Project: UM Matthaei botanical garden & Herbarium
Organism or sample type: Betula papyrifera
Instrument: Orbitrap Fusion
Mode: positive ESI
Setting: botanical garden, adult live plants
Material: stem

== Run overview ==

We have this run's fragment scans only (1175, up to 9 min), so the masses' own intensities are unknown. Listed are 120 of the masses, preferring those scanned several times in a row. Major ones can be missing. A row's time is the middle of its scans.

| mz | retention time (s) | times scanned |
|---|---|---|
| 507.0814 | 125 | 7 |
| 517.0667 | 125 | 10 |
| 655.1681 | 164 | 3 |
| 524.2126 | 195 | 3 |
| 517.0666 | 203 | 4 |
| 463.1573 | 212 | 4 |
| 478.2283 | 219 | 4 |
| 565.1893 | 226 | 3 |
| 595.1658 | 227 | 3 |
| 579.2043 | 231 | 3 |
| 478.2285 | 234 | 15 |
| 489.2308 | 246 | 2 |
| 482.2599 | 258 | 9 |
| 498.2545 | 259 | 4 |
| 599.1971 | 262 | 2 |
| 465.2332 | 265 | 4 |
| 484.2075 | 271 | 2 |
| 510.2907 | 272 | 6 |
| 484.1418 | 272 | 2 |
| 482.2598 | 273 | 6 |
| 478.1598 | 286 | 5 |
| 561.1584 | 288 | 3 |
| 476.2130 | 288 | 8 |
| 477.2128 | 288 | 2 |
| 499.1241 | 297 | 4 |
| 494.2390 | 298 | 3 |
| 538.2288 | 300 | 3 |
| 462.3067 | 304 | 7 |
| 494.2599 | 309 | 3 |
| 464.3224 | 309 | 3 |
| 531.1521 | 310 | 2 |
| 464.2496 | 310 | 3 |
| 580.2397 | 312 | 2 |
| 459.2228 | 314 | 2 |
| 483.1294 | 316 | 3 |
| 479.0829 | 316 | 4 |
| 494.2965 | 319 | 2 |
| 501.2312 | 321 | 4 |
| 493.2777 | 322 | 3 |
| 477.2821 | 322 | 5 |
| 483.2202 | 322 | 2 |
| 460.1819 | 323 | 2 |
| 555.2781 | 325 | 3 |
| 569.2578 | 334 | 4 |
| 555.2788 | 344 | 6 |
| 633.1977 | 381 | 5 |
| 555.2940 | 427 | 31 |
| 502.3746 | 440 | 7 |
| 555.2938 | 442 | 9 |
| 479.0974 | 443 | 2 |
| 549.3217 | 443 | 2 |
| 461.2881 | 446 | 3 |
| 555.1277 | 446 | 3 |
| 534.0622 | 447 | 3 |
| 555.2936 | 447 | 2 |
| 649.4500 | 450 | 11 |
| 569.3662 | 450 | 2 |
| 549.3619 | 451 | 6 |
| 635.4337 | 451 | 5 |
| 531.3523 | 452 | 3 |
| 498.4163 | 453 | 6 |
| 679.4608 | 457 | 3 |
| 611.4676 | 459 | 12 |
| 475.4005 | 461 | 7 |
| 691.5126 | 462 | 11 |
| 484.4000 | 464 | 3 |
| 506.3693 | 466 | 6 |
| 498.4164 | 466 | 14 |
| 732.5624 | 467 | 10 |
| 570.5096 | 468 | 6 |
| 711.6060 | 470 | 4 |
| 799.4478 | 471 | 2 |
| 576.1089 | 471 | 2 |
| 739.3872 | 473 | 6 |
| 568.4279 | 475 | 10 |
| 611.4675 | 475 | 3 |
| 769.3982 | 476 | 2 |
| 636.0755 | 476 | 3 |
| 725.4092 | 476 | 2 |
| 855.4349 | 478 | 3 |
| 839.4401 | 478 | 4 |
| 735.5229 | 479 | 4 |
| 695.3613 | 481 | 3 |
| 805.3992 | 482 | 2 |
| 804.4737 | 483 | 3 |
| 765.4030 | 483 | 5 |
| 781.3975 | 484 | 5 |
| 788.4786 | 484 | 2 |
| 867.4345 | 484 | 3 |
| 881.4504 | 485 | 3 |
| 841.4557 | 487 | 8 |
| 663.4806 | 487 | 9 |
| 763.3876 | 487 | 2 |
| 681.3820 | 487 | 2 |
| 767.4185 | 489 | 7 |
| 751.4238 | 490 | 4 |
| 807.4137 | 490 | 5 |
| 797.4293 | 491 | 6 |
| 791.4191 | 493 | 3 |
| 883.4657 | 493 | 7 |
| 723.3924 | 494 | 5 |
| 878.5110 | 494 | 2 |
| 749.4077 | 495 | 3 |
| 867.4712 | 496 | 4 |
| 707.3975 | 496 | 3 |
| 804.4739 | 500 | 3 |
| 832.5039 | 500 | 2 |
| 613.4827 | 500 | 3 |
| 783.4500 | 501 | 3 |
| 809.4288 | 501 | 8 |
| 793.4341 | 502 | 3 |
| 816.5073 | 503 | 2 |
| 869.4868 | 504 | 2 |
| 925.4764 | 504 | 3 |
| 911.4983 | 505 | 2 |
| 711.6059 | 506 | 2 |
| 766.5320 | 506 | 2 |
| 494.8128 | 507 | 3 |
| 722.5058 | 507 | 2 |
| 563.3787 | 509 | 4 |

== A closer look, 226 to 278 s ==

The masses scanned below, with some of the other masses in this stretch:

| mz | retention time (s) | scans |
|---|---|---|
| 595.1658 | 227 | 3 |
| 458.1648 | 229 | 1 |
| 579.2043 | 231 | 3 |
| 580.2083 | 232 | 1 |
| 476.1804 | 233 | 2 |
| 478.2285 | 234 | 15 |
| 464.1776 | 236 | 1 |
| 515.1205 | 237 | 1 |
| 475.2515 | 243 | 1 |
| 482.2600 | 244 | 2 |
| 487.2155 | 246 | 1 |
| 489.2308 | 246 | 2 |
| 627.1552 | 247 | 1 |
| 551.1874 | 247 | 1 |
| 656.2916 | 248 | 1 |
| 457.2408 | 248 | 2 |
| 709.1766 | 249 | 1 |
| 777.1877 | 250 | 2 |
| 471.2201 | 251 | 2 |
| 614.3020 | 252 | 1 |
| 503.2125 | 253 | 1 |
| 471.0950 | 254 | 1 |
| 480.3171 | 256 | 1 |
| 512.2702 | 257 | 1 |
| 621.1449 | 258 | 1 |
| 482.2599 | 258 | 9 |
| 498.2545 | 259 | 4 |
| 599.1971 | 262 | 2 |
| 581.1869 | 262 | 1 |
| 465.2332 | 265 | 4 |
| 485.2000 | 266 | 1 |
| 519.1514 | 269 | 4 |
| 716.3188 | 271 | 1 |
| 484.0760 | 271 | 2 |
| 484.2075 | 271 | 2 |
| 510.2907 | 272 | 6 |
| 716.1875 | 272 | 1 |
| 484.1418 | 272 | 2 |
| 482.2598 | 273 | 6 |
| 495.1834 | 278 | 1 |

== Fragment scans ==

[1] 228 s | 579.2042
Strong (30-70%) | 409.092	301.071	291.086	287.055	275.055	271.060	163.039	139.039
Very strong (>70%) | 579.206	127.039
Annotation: Ion formula probably C26H36NaO13+. Estimated probability 0.63.
Peak formulas, by exact mass: 127.039: C6H7O3+; 139.039: C7H7O3+; 163.039: C9H7O3+; 271.060: C15H11O5+; 275.055: C14H11O6+; 287.055: C15H11O6+; 291.086: C15H15O6+; 301.071: C16H13O6+; 579.206: precursor

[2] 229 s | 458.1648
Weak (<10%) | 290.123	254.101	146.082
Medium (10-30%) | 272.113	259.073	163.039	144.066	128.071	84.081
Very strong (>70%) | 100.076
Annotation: Ion formula probably C20H28NO11+. A better scan would help confirm this. Estimated probability 0.79.
Peak formulas, by exact mass: 163.039: C9H7O3+; 254.101: C12H16NO5+; 272.113: C12H18NO6+; 290.123: C12H20NO7+

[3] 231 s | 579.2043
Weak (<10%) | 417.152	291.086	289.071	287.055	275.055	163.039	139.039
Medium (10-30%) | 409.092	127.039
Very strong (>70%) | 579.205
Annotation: Ion formula probably C26H36NaO13+. Estimated probability 0.63.
Peak formulas, by exact mass: 127.039: C6H7O3+; 139.039: C7H7O3+; 163.039: C9H7O3+; 275.055: C14H11O6+; 287.055: C15H11O6+; 289.071: C15H13O6+; 291.086: C15H15O6+; 417.152: C20H26NaO8+; 579.205: precursor

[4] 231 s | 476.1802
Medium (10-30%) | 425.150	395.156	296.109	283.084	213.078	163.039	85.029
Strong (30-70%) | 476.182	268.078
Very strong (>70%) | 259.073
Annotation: Low-mass fragments fit 85.029 C4H5O2+. No formula scored well. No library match.

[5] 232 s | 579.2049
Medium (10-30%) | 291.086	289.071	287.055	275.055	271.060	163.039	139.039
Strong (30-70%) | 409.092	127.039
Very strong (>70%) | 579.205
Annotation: Ion formula probably C26H36NaO13+. Estimated probability 0.63.
Peak formulas, by exact mass: 127.039: C6H7O3+; 139.039: C7H7O3+; 163.039: C9H7O3+; 271.060: C15H11O5+; 275.055: C14H11O6+; 287.055: C15H11O6+; 289.071: C15H13O6+; 291.086: C15H15O6+; 579.205: precursor

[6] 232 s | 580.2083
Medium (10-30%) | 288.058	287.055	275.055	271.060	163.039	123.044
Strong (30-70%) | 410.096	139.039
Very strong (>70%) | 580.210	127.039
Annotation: Low-mass fragments fit 127.039 C6H7O3+, 123.044 C7H7O2+. No formula scored well. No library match.

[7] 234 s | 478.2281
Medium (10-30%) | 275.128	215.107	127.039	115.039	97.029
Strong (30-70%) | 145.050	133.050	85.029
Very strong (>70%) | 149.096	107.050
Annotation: [M+NH4]+ of C21H32O11; a weak lead is CC(CCc1ccc(O)cc1)OC1OC(COC2OCC(O)(CO)C2O)C(O)C(O)C1O or something close to it. Estimated probability 0.61.
Peak formulas, by exact mass: 85.029: C4H5O2+; 97.029: C5H5O2+; 107.050: C7H7O+; 115.039: C5H7O3+; 127.039: C6H7O3+; 133.050: C5H9O4+; 145.050: C6H9O4+; 149.096: C10H13O+; 215.107: C14H15O2+

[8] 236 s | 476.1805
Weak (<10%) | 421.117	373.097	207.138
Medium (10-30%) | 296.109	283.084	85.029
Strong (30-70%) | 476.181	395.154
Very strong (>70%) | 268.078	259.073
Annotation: Low-mass fragments fit 85.029 C4H5O2+. No formula scored well. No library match.

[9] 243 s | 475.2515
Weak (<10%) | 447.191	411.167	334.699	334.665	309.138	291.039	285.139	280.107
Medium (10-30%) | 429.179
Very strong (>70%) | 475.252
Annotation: Ion formula probably C21H40NaO10+. Another ion of the same compound would help confirm this.

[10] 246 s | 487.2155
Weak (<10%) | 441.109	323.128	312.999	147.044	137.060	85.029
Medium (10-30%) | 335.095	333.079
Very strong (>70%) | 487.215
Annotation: [M+Na]+ of C21H36O11; a weak lead is C=CC(C)(CCC=C(C)CO)OC1OC(COC2OCC(O)C(O)C2O)C(O)C(O)C1O or something close to it. Estimated probability 0.51.
Peak formulas, by exact mass: 137.060: C8H9O2+; 147.044: C9H7O2+; 333.079: C11H18NaO10+; 335.095: C11H20NaO10+; 487.215: precursor
Possible structures for C21H36O11 [M+Na]+ (probability): 0.17 C=CC(C)(CCC=C(C)CO)OC1OC(COC2OCC(O)C(O)C2O)C(O)C(O)C1O; 0.83 something else

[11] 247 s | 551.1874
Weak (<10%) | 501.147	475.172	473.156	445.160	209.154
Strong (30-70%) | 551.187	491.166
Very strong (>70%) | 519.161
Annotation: Losses from the precursor: CH4O to 519.161, C2H4O2 to 491.166. No formula scored well. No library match.

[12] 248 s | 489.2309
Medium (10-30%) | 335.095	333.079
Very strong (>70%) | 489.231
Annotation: Likely formula C21H38O11 ([M+Na]+, ion C21H38NaO11+). Estimated probability 0.99.
Peak formulas, by exact mass: 333.079: C11H18NaO10+; 335.095: C11H20NaO10+; 489.231: precursor

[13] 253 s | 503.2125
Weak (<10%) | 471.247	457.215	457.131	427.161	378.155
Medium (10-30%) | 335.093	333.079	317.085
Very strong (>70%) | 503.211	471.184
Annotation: Likely formula C21H36O12 ([M+Na]+, ion C21H36NaO12+). Estimated probability 0.95.
Peak formulas, by exact mass: 317.085: C11H18NaO9+; 333.079: C11H18NaO10+; 471.184: C20H32NaO11+; 503.211: precursor

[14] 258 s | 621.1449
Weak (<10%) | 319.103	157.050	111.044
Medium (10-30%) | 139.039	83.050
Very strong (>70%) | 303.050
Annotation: Composition C28H29O16+; not identified further. Estimated probability 0.99.
Peak formulas, by exact mass: 83.050: C5H7O+; 111.044: C6H7O2+; 139.039: C7H7O3+; 157.050: C7H9O4+; 303.050: C15H11O7+; 319.103: C13H19O9+

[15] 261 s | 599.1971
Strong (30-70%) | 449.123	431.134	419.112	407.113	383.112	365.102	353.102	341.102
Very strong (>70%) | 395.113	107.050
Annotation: Likely Phloretin + C-Hex, C-Hex, O=C(CCc1ccc(O)cc1)c1c(O)c(C2OC(CO)C(O)C(O)C2O)c(O)c(C2OC(CO)C(O)C(O)C2O)c1O (C27H34O15, [M+H]+). Estimated probability 0.75.
Peak formulas, by exact mass: 107.050: C7H7O+ hydroxybenzyl; 341.102: C19H17O6+; 419.112: C24H19O7+; 431.134: C22H23O9+; 449.123: C25H21O8+
Possible structures for C27H34O15 [M+H]+ (probability): 0.75 Phloretin + C-Hex, C-Hex, O=C(CCc1ccc(O)cc1)c1c(O)c(C2OC(CO)C(O)C(O)C2O)c(O)c(C2OC(CO)C(O)C(O)C2O)c1O; 0.04 O=C(CCc1cc(C2OC(CO)C(O)C(O)C2O)c(O)c(C2OC(CO)C(O)C(O)C2O)c1)c1c(O)cc(O)cc1O; 0.21 something else

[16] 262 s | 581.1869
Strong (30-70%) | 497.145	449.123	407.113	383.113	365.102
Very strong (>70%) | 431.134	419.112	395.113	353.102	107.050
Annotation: Elutes with scan 15, and the two masses fit one molecule, C27H34O15, as [M+H]+ there and [M+H-H2O]+ here. The ion is then C27H33O14+.
Peak formulas, by exact mass: 107.050: C7H7O+; 353.102: C20H17O6+; 383.113: C21H19O7+; 419.112: C24H19O7+; 431.134: C22H23O9+; 449.123: C25H21O8+; 497.145: C26H25O10+
Possible structures for C27H34O15 [M+H-H2O]+ (probability): 0.10 Phloretin + C-Hex, C-Hex, O=C(CCc1ccc(O)cc1)c1c(O)c(C2OC(CO)C(O)C(O)C2O)c(O)c(C2OC(CO)C(O)C(O)C2O)c1O; 0.90 something else

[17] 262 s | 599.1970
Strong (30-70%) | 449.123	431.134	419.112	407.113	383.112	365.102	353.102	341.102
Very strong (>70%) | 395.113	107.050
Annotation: Likely Phloretin + C-Hex, C-Hex, O=C(CCc1ccc(O)cc1)c1c(O)c(C2OC(CO)C(O)C(O)C2O)c(O)c(C2OC(CO)C(O)C(O)C2O)c1O (C27H34O15, [M+H]+). Estimated probability 0.75. Class: Linear 1,3-diarylpropanoids.
Peak formulas, by exact mass: 107.050: C7H7O+ hydroxybenzyl; 341.102: C19H17O6+; 419.112: C24H19O7+; 431.134: C22H23O9+; 449.123: C25H21O8+
Possible structures for C27H34O15 [M+H]+ (probability): 0.75 Phloretin + C-Hex, C-Hex, O=C(CCc1ccc(O)cc1)c1c(O)c(C2OC(CO)C(O)C(O)C2O)c(O)c(C2OC(CO)C(O)C(O)C2O)c1O; 0.04 O=C(CCc1cc(C2OC(CO)C(O)C(O)C2O)c(O)c(C2OC(CO)C(O)C(O)C2O)c1)c1c(O)cc(O)cc1O; 0.21 something else

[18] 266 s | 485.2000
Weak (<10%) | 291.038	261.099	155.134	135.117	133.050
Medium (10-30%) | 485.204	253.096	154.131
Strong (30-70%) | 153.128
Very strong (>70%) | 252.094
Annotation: Ion formula probably C21H34NaO11+. A better scan would help confirm this. Estimated probability 0.77.
Peak formulas, by exact mass: 133.050: C5H9O4+; 135.117: C10H15+; 153.128: C10H17O+; 252.094: C20H12+•; 485.204: precursor

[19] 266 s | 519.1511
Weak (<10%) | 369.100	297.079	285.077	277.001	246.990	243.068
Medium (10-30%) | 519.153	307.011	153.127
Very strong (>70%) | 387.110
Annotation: Ion formula probably C25H27O12+. A better scan would help confirm this.

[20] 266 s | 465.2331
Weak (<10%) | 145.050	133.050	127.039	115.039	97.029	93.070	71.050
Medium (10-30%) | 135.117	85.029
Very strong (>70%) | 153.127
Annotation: Composition C21H37O11+; not identified further. Estimated probability 1.00.
Peak formulas, by exact mass: 85.029: C4H5O2+; 97.029: C5H5O2+; 115.039: C5H7O3+; 127.039: C6H7O3+; 133.050: C5H9O4+; 135.117: C10H15+; 145.050: C6H9O4+; 153.127: C10H17O+

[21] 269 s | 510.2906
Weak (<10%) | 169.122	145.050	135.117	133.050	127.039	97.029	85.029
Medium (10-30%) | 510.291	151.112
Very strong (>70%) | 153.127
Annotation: Ion formula probably C23H44NO11+. Estimated probability 0.62.
Peak formulas, by exact mass: 85.029: C4H5O2+; 97.029: C5H5O2+; 127.039: C6H7O3+; 133.050: C5H9O4+; 135.117: C10H15+; 145.050: C6H9O4+; 151.112: C10H15O+; 153.127: C10H17O+; 169.122: C10H17O2+; 510.291: precursor

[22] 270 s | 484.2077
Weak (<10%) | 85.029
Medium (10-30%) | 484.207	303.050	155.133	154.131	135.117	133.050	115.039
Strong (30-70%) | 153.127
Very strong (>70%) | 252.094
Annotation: Low-mass fragments fit 135.117 C10H15+, 115.039 C5H7O3+, 85.029 C4H5O2+. No formula scored well. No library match.

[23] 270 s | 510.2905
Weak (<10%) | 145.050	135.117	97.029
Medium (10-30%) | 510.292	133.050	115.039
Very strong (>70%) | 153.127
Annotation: Ion formula probably C23H44NO11+. Estimated probability 0.61.
Peak formulas, by exact mass: 97.029: C5H5O2+; 115.039: C5H7O3+; 133.050: C5H9O4+; 135.117: C10H15+; 153.127: C10H17O+; 510.292: precursor

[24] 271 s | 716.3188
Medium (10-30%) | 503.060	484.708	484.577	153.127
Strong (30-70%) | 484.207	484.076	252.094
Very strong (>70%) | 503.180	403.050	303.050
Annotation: No formula scored well. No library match.

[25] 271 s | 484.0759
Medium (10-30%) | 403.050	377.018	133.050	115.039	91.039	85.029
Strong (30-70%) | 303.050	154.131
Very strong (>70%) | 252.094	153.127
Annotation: Tentative formulas, best first: C13H24N3NaO11PS+, score 0.62. The first would be C13H24N3O11PS as [M+Na]+. Under C13H24N3NaO11PS+: fragment formulas: 377.018 C10H15N2NaO8PS+, 153.127 C10H17O+, 91.039 C3H7O3+, 85.029 C4H5O2+. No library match.

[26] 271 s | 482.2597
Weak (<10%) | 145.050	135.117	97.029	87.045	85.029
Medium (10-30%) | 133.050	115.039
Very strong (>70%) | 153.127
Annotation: Likely formula C21H36O11 ([M+NH4]+, ion C21H40NO11+). Estimated probability 0.98.
Peak formulas, by exact mass: 87.045: C4H7O2+; 97.029: C5H5O2+; 115.039: C5H7O3+; 133.050: C5H9O4+; 135.117: C10H15+; 153.127: C10H17O+
Possible structures for C21H36O11 [M+NH4]+ (probability): 0.13 C=CC1(C)CCC(C(C)(C)OC2OC(COC3OCC(O)(CO)C3O)C(O)C(O)C2O)O1; 0.04 CC1(C)C2CCC(O)(COC3OC(COC4OCC(O)(CO)C4O)C(O)C(O)C3O)C1C2; 0.04 CC1(C)OC2(C)CCC1CC2OC1OC(COC2OCC(O)(CO)C2O)C(O)C(O)C1O; 0.04 Linalool oxide D 3-[apiosyl-(1->6)-glucoside], C=CC1(C)CCC(OC2OC(COC3OCC(O)(CO)C3O)C(O)C(O)C2O)C(C)(C)O1; 0.75 something else

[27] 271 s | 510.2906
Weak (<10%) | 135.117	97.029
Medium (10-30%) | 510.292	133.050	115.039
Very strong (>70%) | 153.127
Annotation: Ion formula probably C23H44NO11+. Estimated probability 0.61.
Peak formulas, by exact mass: 97.029: C5H5O2+; 115.039: C5H7O3+; 133.050: C5H9O4+; 135.117: C10H15+; 153.127: C10H17O+; 510.292: precursor

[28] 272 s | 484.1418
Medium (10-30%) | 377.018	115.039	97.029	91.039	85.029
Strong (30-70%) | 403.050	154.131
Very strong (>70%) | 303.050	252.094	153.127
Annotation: Low-mass fragments fit 115.039 C5H7O3+, 97.029 C5H5O2+, 91.039 C3H7O3+, 85.029 C4H5O2+. Tentative formulas, best first: C25H26NO7S+, score 0.21. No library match.

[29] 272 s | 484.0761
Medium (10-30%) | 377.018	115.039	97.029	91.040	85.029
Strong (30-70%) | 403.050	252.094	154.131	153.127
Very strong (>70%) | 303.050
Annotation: Low-mass fragments fit 153.127 C10H17O+, 115.039 C5H7O3+, 97.029 C5H5O2+, 91.040 C3H7O3+, 85.029 C4H5O2+. Tentative formulas, best first: C13H24N3NaO11PS+, score 0.18. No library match.

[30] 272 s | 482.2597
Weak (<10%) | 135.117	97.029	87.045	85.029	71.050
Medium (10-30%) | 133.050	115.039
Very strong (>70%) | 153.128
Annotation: Likely formula C21H36O11 ([M+NH4]+, ion C21H40NO11+). Estimated probability 0.98.
Peak formulas, by exact mass: 87.045: C4H7O2+; 97.029: C5H5O2+; 115.039: C5H7O3+; 133.050: C5H9O4+; 135.117: C10H15+; 153.128: C10H17O+
Possible structures for C21H36O11 [M+NH4]+ (probability): 0.13 C=CC1(C)CCC(C(C)(C)OC2OC(COC3OCC(O)(CO)C3O)C(O)C(O)C2O)O1; 0.04 CC1(C)C2CCC(O)(COC3OC(COC4OCC(O)(CO)C4O)C(O)C(O)C3O)C1C2; 0.04 CC1(C)OC2(C)CCC1CC2OC1OC(COC2OCC(O)(CO)C2O)C(O)C(O)C1O; 0.04 Linalool oxide D 3-[apiosyl-(1->6)-glucoside], C=CC1(C)CCC(OC2OC(COC3OCC(O)(CO)C3O)C(O)C(O)C2O)C(C)(C)O1; 0.75 something else

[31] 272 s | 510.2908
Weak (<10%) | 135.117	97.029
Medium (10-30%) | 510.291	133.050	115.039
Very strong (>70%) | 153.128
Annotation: Ion formula probably C23H44NO11+. Estimated probability 0.61.
Peak formulas, by exact mass: 115.039: C5H7O3+; 133.050: C5H9O4+; 135.117: C10H15+; 153.128: C10H17O+; 510.291: precursor

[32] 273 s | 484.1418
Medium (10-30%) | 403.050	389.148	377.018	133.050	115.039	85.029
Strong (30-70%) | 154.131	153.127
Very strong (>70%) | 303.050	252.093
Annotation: Ion formula probably C19H27NNaO12+. Another ion of the same compound would help confirm this. Estimated probability 0.60.
Peak formulas, by exact mass: 85.029: C4H5O2+; 115.039: C5H7O3+; 133.050: C5H9O4+; 153.127: C10H17O+

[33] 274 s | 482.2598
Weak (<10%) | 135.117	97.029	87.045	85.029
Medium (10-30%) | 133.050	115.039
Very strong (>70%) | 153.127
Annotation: Likely formula C21H36O11 ([M+NH4]+, ion C21H40NO11+). Estimated probability 0.98.
Peak formulas, by exact mass: 87.045: C4H7O2+; 97.029: C5H5O2+; 115.039: C5H7O3+; 133.050: C5H9O4+; 135.117: C10H15+; 153.127: C10H17O+
Possible structures for C21H36O11 [M+NH4]+ (probability): 0.13 C=CC1(C)CCC(C(C)(C)OC2OC(COC3OCC(O)(CO)C3O)C(O)C(O)C2O)O1; 0.04 CC1(C)C2CCC(O)(COC3OC(COC4OCC(O)(CO)C4O)C(O)C(O)C3O)C1C2; 0.04 CC1(C)OC2(C)CCC1CC2OC1OC(COC2OCC(O)(CO)C2O)C(O)C(O)C1O; 0.04 Linalool oxide D 3-[apiosyl-(1->6)-glucoside], C=CC1(C)CCC(OC2OC(COC3OCC(O)(CO)C3O)C(O)C(O)C2O)C(C)(C)O1; 0.75 something else

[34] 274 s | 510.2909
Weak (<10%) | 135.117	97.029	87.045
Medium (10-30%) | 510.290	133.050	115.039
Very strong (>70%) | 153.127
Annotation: Ion formula probably C23H44NO11+. Estimated probability 0.61.
Peak formulas, by exact mass: 97.029: C5H5O2+; 115.039: C5H7O3+; 133.050: C5H9O4+; 135.117: C10H15+; 153.127: C10H17O+; 510.290: precursor

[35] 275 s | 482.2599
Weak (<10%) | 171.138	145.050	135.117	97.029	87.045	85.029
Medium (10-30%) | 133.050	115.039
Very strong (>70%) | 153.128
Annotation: Likely formula C21H36O11 ([M+NH4]+, ion C21H40NO11+). Estimated probability 0.98.
Peak formulas, by exact mass: 97.029: C5H5O2+; 115.039: C5H7O3+; 133.050: C5H9O4+; 135.117: C10H15+; 153.128: C10H17O+
Possible structures for C21H36O11 [M+NH4]+ (probability): 0.13 C=CC1(C)CCC(C(C)(C)OC2OC(COC3OCC(O)(CO)C3O)C(O)C(O)C2O)O1; 0.04 CC1(C)C2CCC(O)(COC3OC(COC4OCC(O)(CO)C4O)C(O)C(O)C3O)C1C2; 0.04 CC1(C)OC2(C)CCC1CC2OC1OC(COC2OCC(O)(CO)C2O)C(O)C(O)C1O; 0.04 Linalool oxide D 3-[apiosyl-(1->6)-glucoside], C=CC1(C)CCC(OC2OC(COC3OCC(O)(CO)C3O)C(O)C(O)C2O)C(C)(C)O1; 0.75 something else

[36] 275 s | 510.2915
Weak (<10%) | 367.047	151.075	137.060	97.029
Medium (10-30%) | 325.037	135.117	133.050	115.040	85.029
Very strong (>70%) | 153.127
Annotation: Ion formula probably C23H44NO11+. Estimated probability 0.61.
Peak formulas, by exact mass: 85.029: C4H5O2+; 97.029: C5H5O2+; 115.040: C5H7O3+; 133.050: C5H9O4+; 135.117: C10H15+; 137.060: C8H9O2+; 151.075: C9H11O2+; 153.127: C10H17O+

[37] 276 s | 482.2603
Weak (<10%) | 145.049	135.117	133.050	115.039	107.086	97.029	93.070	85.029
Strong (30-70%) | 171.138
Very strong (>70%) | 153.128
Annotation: Likely formula C21H36O11 ([M+NH4]+, ion C21H40NO11+). Estimated probability 0.95.
Peak formulas, by exact mass: 93.070: C7H9+; 107.086: C8H11+; 115.039: C5H7O3+; 133.050: C5H9O4+; 135.117: C10H15+; 145.049: C6H9O4+; 153.128: C10H17O+; 171.138: C10H19O2+

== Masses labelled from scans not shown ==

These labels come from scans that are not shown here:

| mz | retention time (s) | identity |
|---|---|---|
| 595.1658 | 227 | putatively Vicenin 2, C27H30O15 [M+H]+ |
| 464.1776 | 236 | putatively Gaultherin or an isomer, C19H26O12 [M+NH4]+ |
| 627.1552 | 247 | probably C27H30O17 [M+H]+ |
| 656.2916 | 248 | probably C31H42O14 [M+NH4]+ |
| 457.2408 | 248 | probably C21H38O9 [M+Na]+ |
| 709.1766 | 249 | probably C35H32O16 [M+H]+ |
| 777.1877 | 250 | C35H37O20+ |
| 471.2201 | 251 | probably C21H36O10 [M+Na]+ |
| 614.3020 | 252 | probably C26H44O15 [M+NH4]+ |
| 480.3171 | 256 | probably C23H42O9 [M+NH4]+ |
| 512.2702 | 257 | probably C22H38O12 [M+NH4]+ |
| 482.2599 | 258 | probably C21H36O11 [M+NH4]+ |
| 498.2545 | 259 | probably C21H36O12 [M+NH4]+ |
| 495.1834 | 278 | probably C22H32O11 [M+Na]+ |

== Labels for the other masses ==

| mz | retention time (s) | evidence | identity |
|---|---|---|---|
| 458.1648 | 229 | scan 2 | tentatively C20H28NO11+ |
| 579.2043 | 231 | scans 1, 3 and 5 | tentatively C26H36NaO13+ |
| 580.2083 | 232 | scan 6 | unknown |
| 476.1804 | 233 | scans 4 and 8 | unknown |
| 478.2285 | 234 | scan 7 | tentatively CC(CCc1ccc(O)cc1)OC1OC(COC2OCC(O)(CO)C2O)C(O)C(O)C1O or an isomer, C21H32O11 [M+NH4]+ |
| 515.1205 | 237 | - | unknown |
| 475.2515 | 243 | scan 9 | tentatively C21H40NaO10+ |
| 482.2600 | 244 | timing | probably [M+NH4]+ of the molecule that gives 487.2155 (C21H36O11) |
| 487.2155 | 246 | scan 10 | tentatively C=CC(C)(CCC=C(C)CO)OC1OC(COC2OCC(O)C(O)C2O)C(O)C(O)C1O or an isomer, C21H36O11 [M+Na]+ |
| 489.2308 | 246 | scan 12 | probably C21H38O11 [M+Na]+ |
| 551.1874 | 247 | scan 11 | unknown |
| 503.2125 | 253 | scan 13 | probably C21H36O12 [M+Na]+ |
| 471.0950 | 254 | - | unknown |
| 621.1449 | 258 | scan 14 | C28H29O16+ |
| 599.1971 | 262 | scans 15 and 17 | likely Phloretin + C-Hex, C-Hex, C27H34O15 [M+H]+ |
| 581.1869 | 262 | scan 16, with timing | probably [M+H-H2O]+ of the molecule that gives 599.1971 (likely Phloretin + C-Hex, C-Hex) |
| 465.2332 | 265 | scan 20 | C21H37O11+ |
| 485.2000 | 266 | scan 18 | tentatively C21H34NaO11+ |
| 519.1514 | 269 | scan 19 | tentatively C25H27O12+ |
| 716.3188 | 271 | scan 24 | unknown |
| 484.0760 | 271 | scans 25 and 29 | unknown |
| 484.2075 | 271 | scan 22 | unknown |
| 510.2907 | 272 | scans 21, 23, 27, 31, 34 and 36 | tentatively C23H44NO11+ |
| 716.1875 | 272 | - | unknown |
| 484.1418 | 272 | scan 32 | tentatively C19H27NNaO12+ |
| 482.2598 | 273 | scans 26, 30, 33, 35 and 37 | probably C21H36O11 [M+NH4]+ |

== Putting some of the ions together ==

- At 246 s, 2 masses probably come from one molecule, tentatively C=CC(C)(CCC=C(C)CO)OC1OC(COC2OCC(O)C(O)C2O)C(O)C(O)C1O or an isomer (C21H36O11): 487.2155 [M+Na]+ and 482.2600 [M+NH4]+.
- At 262 s, 2 masses probably come from one molecule, likely Phloretin + C-Hex, C-Hex (C27H34O15): 599.1971 [M+H]+ and 581.1869 [M+H-H2O]+.